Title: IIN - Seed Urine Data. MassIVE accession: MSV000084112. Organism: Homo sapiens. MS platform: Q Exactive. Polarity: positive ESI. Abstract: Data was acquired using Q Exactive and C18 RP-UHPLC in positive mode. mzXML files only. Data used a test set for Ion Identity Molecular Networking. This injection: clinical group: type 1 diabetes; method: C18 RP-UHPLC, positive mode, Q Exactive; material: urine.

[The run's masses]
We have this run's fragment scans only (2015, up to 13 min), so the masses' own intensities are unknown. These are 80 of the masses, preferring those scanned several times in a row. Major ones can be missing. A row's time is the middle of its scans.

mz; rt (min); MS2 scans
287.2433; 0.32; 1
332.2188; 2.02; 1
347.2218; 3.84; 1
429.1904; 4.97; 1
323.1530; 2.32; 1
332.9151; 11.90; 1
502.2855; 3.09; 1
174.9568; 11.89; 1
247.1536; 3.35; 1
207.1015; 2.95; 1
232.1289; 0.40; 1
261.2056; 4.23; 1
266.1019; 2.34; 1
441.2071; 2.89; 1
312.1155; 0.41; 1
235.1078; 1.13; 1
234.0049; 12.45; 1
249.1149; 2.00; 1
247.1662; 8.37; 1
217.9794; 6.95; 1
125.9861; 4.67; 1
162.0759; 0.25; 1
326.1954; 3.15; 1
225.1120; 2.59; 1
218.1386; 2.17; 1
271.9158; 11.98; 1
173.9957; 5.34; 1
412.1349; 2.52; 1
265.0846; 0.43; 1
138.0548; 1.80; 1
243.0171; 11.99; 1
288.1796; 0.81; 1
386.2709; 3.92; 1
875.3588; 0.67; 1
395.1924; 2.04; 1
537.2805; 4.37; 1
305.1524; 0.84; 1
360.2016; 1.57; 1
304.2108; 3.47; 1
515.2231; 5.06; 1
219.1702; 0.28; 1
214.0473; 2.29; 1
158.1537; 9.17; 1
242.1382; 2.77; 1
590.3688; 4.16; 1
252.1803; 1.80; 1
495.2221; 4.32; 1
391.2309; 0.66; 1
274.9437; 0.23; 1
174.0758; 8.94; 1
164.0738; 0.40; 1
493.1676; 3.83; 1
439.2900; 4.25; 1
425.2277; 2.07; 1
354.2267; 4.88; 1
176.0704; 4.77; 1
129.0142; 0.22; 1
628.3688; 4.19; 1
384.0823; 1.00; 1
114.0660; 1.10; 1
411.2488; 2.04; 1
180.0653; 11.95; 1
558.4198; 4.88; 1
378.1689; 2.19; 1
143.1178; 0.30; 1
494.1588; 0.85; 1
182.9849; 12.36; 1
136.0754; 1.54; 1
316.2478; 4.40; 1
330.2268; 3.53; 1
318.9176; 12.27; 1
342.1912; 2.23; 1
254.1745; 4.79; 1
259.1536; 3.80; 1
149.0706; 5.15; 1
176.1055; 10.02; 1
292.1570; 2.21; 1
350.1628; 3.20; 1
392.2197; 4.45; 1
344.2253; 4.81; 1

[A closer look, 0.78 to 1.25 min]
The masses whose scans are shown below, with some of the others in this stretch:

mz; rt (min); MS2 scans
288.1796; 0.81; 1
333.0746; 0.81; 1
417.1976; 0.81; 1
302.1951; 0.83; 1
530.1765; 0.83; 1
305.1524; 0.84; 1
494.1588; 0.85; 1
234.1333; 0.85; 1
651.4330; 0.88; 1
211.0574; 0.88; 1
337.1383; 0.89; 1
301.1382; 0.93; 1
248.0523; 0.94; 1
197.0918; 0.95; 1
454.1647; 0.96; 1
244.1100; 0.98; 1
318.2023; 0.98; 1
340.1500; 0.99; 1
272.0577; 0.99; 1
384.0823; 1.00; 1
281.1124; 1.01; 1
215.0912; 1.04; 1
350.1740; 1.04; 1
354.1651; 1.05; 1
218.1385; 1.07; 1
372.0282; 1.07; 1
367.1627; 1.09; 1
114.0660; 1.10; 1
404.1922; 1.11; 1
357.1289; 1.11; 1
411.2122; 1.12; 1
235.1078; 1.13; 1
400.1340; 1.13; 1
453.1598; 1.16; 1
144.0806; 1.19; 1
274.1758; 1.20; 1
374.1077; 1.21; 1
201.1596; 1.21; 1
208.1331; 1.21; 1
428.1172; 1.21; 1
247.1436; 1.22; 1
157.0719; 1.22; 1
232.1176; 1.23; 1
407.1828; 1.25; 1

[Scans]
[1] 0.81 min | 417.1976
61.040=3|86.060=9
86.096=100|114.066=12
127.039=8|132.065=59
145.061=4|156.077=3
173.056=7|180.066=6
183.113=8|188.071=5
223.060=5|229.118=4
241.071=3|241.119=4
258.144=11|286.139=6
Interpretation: C17H29N4O8+; most likely C17H28N4O8 as [M+H]+. No structure assigned. Confidence 0.96. Likely class: Carboxylic acids and derivatives.
Candidates for C17H28N4O8 [M+H]+, with the chance of each: 15% CCC(C)C(NC(=O)C(CC(=O)O)NC(=O)CN)C(=O)N1CC(O)CC1C(=O)O (in silico); 4% CC(C)CC(NC(=O)C(CC(=O)O)NC(=O)CN)C(=O)N1CC(O)CC1C(=O)O (in silico); 81% none of these
Peak assignments: 286.139: C12H20N3O5+; 258.144: C11H20N3O4+; 223.060: C11H11O5+; 188.071: C11H10NO2+; 183.113: C9H15N2O2+; 180.066: C9H10NO3+; 173.056: C6H9N2O4+; 145.061: C5H9N2O3+; 132.065: C5H10NO3+; 127.039: C6H7O3+; 114.066: C4H8N3O+; 86.096: C5H12N+; 86.060: C4H8NO+

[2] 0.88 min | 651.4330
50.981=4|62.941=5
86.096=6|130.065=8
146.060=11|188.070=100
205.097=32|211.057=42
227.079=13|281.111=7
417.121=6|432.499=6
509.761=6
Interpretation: By mass alone: 130.065 C9H8N+, 86.096 C5H12N+. Formula candidates: C37H60N2NaO6+, score 0.13. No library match.

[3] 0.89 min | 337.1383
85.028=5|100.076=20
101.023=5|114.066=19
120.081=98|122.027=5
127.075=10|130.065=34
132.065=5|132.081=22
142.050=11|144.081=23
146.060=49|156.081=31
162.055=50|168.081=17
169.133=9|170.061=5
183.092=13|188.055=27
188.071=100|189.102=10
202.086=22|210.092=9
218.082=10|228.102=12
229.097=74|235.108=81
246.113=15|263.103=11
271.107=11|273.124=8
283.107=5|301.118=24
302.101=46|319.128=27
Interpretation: C16H21N2O6+; most likely C16H20N2O6 as [M+H]+. No structure assigned. Confidence 0.93.
Peak assignments: 319.128: C16H19N2O5+ loss of H2O; 302.101: C16H16NO5+ loss of H2O + NH3; 301.118: C16H17N2O4+ loss of 2 H2O; 283.107: C16H15N2O3+ loss of 3 H2O; 273.124: C15H17N2O3+ loss of CH2O2 + H2O; 271.107: C15H15N2O3+; 263.103: C13H15N2O4+ loss of C3H6O2; 246.113: C14H16NO3+ loss of C2H5NO3; 235.108: C12H15N2O3+; 229.097: C13H13N2O2+; 228.102: C14H14NO2+; 218.082: C12H12NO3+; 210.092: C14H12NO+; 202.086: C12H12NO2+; 189.102: C11H13N2O+; 188.071: C11H10NO2+; 188.055: C7H10NO5+; 183.092: C12H11N2+; 170.061: C11H8NO+; 169.133: C9H17N2O+; 168.081: C12H10N+; 162.055: C9H8NO2+; 156.081: C11H10N+; 146.060: C9H8NO+; 144.081: C10H10N+; 142.050: C6H8NO3+; 132.081: C9H10N+; 132.065: C5H10NO3+; 130.065: C9H8N+; 127.075: C7H11O2+; 120.081: C8H10N+; 101.023: C4H5O3+; 100.076: C5H10NO+; 85.028: C4H5O2+

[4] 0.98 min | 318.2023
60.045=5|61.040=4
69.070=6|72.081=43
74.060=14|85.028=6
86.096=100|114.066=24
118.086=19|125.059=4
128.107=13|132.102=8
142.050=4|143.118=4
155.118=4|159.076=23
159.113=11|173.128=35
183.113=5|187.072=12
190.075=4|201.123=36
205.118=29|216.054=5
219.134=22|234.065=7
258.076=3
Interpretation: C14H28N3O5+; most likely C14H27N3O5 as [M+H]+. No structure assigned. Confidence 0.94.
Peak assignments: 219.134: C9H19N2O4+ loss of C5H9NO; 205.118: C8H17N2O4+; 201.123: C9H17N2O3+; 187.072: C7H11N2O4+; 183.113: C9H15N2O2+; 173.128: C8H17N2O2+; 159.113: C7H15N2O2+; 159.076: C6H11N2O3+; 143.118: C7H15N2O+; 132.102: C6H14NO2+; 128.107: C7H14NO+; 125.059: C7H9O2+; 118.086: C5H12NO2+; 114.066: C4H8N3O+; 86.096: C5H12N+; 85.028: C4H5O2+; 74.060: C3H8NO+; 72.081: C4H10N+; 69.070: C5H9+; 60.045: C2H6NO+

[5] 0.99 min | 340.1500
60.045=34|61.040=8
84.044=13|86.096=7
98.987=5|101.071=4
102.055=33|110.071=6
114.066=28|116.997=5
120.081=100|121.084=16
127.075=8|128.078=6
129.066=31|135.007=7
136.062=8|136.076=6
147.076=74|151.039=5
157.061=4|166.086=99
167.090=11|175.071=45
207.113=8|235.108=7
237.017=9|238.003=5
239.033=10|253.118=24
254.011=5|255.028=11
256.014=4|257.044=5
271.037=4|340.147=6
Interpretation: [M+H]+ of C15H21N3O6; a weak lead is Ser-Ser-Phe, NC(CO)C(=O)NC(CO)C(=O)NC(Cc1ccccc1)C(=O)O or something close to it. Confidence 0.58. Likely class: Polypeptides.
Peak assignments: 340.147: precursor; 253.118: C12H17N2O4+ loss of C3H5NO2; 235.108: C12H15N2O3+; 207.113: C11H15N2O2+; 175.071: C6H11N2O4+; 166.086: C9H12NO2+; 157.061: C6H9N2O3+; 151.039: C8H7O3+; 147.076: C5H11N2O3+; 136.076: C8H10NO+; 129.066: C5H9N2O2+; 127.075: C7H11O2+; 120.081: C8H10N+; 114.066: C4H8N3O+; 110.071: C5H8N3+; 102.055: C4H8NO2+; 101.071: C4H9N2O+; 86.096: C5H12N+; 84.044: C4H6NO+; 60.045: C2H6NO+

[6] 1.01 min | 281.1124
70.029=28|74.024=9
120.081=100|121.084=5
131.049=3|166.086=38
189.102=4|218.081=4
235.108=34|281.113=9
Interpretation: Ion formula C13H17N2O5+; adduct and structure open. Confidence 1.00.
Peak assignments: 281.113: precursor; 235.108: C12H15N2O3+ loss of CH2O2; 166.086: C9H12NO2+; 120.081: C8H10N+; 74.024: C2H4NO2+; 70.029: C3H4NO+

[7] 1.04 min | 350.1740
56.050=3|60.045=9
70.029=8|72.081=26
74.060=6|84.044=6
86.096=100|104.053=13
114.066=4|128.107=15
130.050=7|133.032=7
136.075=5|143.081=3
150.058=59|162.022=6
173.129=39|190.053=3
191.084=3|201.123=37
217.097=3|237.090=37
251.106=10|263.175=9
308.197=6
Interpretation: [M+H]+ of C14H27N3O5S; a weak lead is Ile-Ser-Met, CCC(C)C(N)C(=O)NC(CO)C(=O)NC(CCSC)C(=O)O or something close to it. Confidence 0.51. Likely class: Polypeptides.
Peak assignments: 251.106: C9H19N2O4S+ loss of C5H9NO; 237.090: C8H17N2O4S+; 201.123: C9H17N2O3+; 173.129: C8H17N2O2+; 162.022: C5H8NO3S+; 150.058: C5H12NO2S+; 136.075: C8H10NO+; 133.032: C5H9O2S+; 130.050: C5H8NO3+; 128.107: C7H14NO+; 104.053: C4H10NS+; 86.096: C5H12N+; 84.044: C4H6NO+; 74.060: C3H8NO+; 72.081: C4H10N+; 70.029: C3H4NO+; 60.045: C2H6NO+

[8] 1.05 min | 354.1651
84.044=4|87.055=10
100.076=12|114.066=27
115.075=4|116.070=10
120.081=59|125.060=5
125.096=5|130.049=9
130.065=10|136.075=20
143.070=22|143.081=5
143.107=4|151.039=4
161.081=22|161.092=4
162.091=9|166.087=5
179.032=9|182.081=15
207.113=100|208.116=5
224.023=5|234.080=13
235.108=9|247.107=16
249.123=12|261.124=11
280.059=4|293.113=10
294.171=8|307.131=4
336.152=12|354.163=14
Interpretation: C16H24N3O6+; most likely C16H23N3O6 as [M+H]+. No structure assigned. Confidence 1.00. Likely class: Polypeptides.
Candidates for C16H23N3O6 [M+H]+, with the chance of each: 44% Ser-Phe-Thr, CC(O)C(NC(=O)C(Cc1ccccc1)NC(=O)C(N)CO)C(=O)O; 4% Ser-Thr-Phe, CC(O)C(NC(=O)C(N)CO)C(=O)NC(Cc1ccccc1)C(=O)O; 52% none of these
Peak assignments: 354.163: precursor; 293.113: C14H17N2O5+ loss of C2H7NO; 261.124: C14H17N2O3+ loss of C2H7NO3; 249.123: C13H17N2O3+; 247.107: C13H15N2O3+; 235.108: C12H15N2O3+; 207.113: C11H15N2O2+; 182.081: C9H12NO3+; 166.087: C9H12NO2+; 162.091: C10H12NO+; 161.092: C6H13N2O3+; 161.081: C7H13O4+; 143.107: C8H15O2+; 143.081: C6H11N2O2+; 143.070: C7H11O3+; 136.075: C8H10NO+; 130.065: C9H8N+; 130.049: C5H8NO3+; 125.096: C8H13O+; 125.060: C7H9O2+; 120.081: C8H10N+; 116.070: C5H10NO2+; 114.066: C4H8N3O+; 100.076: C5H10NO+; 87.055: C3H7N2O+

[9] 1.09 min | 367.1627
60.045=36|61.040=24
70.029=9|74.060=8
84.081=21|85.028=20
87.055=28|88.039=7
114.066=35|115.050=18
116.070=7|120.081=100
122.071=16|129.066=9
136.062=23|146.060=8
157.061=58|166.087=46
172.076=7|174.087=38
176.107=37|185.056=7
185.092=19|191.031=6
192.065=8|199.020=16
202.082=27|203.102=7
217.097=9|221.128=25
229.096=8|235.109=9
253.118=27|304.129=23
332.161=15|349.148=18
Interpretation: By mass alone: 174.087 C6H12N3O3+, 166.087 C9H12NO2+, 157.061 C6H9N2O3+, 136.062 C5H6N5+, 129.066 C5H9N2O2+, 122.071 C6H8N3+, 120.081 C8H10N+, 116.070 C5H10NO2+, 115.050 C4H7N2O2+, 114.066 C4H8N3O+, 88.039 C3H6NO2+, 87.055 C3H7N2O+, 85.028 C4H5O2+, 84.081 C5H10N+, 74.060 C3H8NO+, 70.029 C3H4NO+, 60.045 C2H6NO+. Often a marker: 136.062 (protonated adenine), 120.081 (phenylalanine immonium), 84.081 (lysine or pipecolate immonium); isomers are possible. Formula: undetermined. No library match.

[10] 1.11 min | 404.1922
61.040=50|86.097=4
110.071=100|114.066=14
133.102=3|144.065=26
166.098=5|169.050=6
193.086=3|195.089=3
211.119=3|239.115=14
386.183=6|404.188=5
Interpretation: Ion formula probably C19H26N5O5+. Confidence 0.61.
Candidates for C19H25N5O5 [M+H]+, with the chance of each: 24% CC(O)C(NC(=O)C(N)Cc1cnc[nH]1)C(=O)NC(Cc1ccccc1)C(=O)O; 6% CC(O)C(N)C(=O)NC(Cc1cnc[nH]1)C(=O)NC(Cc1ccccc1)C(=O)O; 70% none of these
Peak assignments: 386.183: C19H24N5O4+ loss of H2O; 239.115: C10H15N4O3+; 166.098: C8H12N3O+; 144.065: C6H10NO3+; 114.066: C4H8N3O+; 110.071: C5H8N3+

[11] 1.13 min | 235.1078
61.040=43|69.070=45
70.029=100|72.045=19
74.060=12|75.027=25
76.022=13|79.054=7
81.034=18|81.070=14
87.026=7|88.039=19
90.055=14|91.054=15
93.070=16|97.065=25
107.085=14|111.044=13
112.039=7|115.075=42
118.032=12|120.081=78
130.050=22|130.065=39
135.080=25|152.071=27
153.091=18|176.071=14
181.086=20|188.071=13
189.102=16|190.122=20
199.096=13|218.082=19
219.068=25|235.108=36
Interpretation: Ion formula C12H15N2O3+; adduct and structure open. Confidence 0.91.
Peak assignments: 235.108: precursor; 218.082: C12H12NO3+ loss of NH3; 189.102: C11H13N2O+ loss of CH2O2; 188.071: C11H10NO2+ loss of CH5NO; 181.086: C10H13O3+ loss of C2H2N2; 176.071: C10H10NO2+ loss of C2H5NO; 153.091: C9H13O2+ loss of C3H2N2O; 152.071: C8H10NO2+ loss of C4H5NO; 135.080: C9H11O+; 130.065: C9H8N+; 130.050: C5H8NO3+; 120.081: C8H10N+; 115.075: C6H11O2+; 112.039: C5H6NO2+; 111.044: C6H7O2+; 107.085: C8H11+; 97.065: C6H9O+; 93.070: C7H9+; 91.054: C7H7+; 90.055: C3H8NO2+; 88.039: C3H6NO2+; 81.070: C6H9+; 81.034: C5H5O+; 79.054: C6H7+; 74.060: C3H8NO+; 72.045: C3H6NO+; 70.029: C3H4NO+; 69.070: C5H9+

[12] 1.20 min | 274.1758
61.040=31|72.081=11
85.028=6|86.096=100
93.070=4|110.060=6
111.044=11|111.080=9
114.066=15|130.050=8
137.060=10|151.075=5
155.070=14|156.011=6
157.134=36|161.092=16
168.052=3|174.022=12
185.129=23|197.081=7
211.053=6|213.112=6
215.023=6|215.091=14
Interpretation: Ion formula probably C12H24N3O4+. This ion alone may not settle the call. Confidence 0.77.
Peak assignments: 213.112: C11H17O4+ loss of CH7N3; 185.129: C9H17N2O2+ loss of C3H7NO2; 161.092: C6H13N2O3+; 157.134: C8H17N2O+; 155.070: C8H11O3+; 151.075: C9H11O2+; 137.060: C8H9O2+; 130.050: C5H8NO3+; 114.066: C4H8N3O+; 111.080: C7H11O+; 111.044: C6H7O2+; 110.060: C6H8NO+; 93.070: C7H9+; 86.096: C5H12N+; 85.028: C4H5O2+; 72.081: C4H10N+

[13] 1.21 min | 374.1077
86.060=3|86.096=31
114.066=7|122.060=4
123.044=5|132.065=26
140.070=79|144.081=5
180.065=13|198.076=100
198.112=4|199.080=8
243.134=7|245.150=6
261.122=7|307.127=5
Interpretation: C15H20NO10+; most likely C15H19NO10 as [M+H]+. No structure assigned. Confidence 0.98. Likely class: Organooxygen compounds.
Peak assignments: 198.112: C10H16NO3+; 198.076: C9H12NO4+; 180.065: C9H10NO3+; 144.081: C10H10N+; 140.070: C7H10NO2+; 132.065: C5H10NO3+; 123.044: C7H7O2+; 122.060: C7H8NO+; 86.096: C5H12N+

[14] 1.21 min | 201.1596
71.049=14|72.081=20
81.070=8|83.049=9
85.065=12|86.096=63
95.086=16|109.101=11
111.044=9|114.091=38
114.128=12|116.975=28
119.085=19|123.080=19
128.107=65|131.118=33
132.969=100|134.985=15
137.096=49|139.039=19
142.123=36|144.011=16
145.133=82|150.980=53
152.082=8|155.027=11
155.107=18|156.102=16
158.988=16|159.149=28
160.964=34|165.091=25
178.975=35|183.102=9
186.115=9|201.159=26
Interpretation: C10H21N2O2+; most likely C10H20N2O2 as [M+H]+. No structure assigned. Confidence 0.92. Likely class: Carboxylic acids and derivatives.
Peak assignments: 201.159: precursor; 159.149: C8H19N2O+ loss of C2H2O; 156.102: C8H14NO2+ loss of C2H7N; 155.107: C9H15O2+ loss of CH6N2; 145.133: C7H17N2O+ loss of C3H4O; 142.123: C8H16NO+ loss of C2H5NO; 137.096: C9H13O+; 131.118: C6H15N2O+ loss of C4H6O; 128.107: C7H14NO+ loss of C3H7NO; 123.080: C8H11O+; 119.085: C9H11+; 114.128: C7H16N+ loss of C3H5NO2; 114.091: C6H12NO+ loss of C4H9NO; 109.101: C8H13+ loss of C2H8N2O2; 95.086: C7H11+; 86.096: C5H12N+; 85.065: C5H9O+; 83.049: C5H7O+; 81.070: C6H9+; 72.081: C4H10N+; 71.049: C4H7O+

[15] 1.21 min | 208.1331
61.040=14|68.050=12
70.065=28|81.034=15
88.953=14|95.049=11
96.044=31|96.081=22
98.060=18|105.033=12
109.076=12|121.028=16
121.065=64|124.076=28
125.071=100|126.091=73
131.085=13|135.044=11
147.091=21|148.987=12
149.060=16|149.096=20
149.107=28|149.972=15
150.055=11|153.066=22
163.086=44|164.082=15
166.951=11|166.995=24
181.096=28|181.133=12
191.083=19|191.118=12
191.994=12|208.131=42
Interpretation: Ion formula probably C12H18NO2+. Confidence 0.83.
Peak assignments: 208.131: precursor; 150.055: C8H8NO2+ loss of C4H10; 149.096: C10H13O+ loss of C2H5NO; 149.060: C9H9O2+ loss of C3H9N; 135.044: C8H7O2+ loss of C4H11N; 131.085: C10H11+ loss of C2H7NO2; 126.091: C7H12NO+ loss of C5H6O; 124.076: C7H10NO+ loss of C5H8O; 121.065: C8H9O+ loss of C4H9NO; 121.028: C7H5O2+ loss of C5H13N; 105.033: C7H5O+; 98.060: C5H8NO+; 96.081: C6H10N+; 96.044: C5H6NO+; 95.049: C6H7O+; 81.034: C5H5O+; 70.065: C4H8N+; 68.050: C4H6N+

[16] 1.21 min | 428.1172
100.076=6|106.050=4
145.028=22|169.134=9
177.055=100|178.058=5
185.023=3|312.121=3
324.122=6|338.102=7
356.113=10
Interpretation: Ion formula C18H22NO11+; adduct and structure open. Confidence 0.94. Likely class: Carboxylic acids and derivatives.
Peak assignments: 177.055: C10H9O3+; 145.028: C9H5O2+; 100.076: C5H10NO+

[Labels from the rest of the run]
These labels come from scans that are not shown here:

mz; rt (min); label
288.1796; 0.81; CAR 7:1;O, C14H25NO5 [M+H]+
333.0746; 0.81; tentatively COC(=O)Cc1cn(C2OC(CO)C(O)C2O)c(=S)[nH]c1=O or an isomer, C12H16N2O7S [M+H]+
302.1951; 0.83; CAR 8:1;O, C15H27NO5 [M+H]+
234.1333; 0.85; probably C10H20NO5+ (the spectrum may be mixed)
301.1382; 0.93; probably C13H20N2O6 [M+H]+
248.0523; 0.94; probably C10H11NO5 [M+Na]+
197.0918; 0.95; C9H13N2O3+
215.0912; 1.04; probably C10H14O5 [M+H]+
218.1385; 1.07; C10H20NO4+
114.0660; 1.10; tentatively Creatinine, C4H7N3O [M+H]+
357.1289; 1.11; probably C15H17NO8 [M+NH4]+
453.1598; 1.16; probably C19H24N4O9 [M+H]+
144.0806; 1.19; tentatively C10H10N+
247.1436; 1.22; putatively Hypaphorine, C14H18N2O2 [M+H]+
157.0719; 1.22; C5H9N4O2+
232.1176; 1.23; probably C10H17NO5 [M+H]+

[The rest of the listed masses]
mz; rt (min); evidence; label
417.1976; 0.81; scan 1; probably C17H28N4O8 [M+H]+
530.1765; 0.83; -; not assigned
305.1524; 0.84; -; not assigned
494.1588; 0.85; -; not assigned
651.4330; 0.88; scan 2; not assigned
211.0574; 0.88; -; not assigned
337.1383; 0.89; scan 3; probably C16H20N2O6 [M+H]+
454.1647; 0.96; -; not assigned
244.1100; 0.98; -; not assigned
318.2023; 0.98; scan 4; probably C14H27N3O5 [M+H]+
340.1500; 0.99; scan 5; tentatively Ser-Ser-Phe or an isomer, C15H21N3O6 [M+H]+
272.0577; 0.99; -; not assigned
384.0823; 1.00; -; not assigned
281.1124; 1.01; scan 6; C13H17N2O5+
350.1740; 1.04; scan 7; tentatively Ile-Ser-Met or an isomer, C14H27N3O5S [M+H]+
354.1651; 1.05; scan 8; probably C16H23N3O6 [M+H]+
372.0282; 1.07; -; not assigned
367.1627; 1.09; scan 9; not assigned
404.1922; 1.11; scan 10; tentatively C19H26N5O5+
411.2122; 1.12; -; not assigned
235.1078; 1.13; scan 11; C12H15N2O3+
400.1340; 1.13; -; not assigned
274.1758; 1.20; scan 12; tentatively C12H24N3O4+
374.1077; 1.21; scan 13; probably C15H19NO10 [M+H]+
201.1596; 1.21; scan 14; probably C10H20N2O2 [M+H]+
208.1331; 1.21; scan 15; tentatively C12H18NO2+
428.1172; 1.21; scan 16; C18H22NO11+
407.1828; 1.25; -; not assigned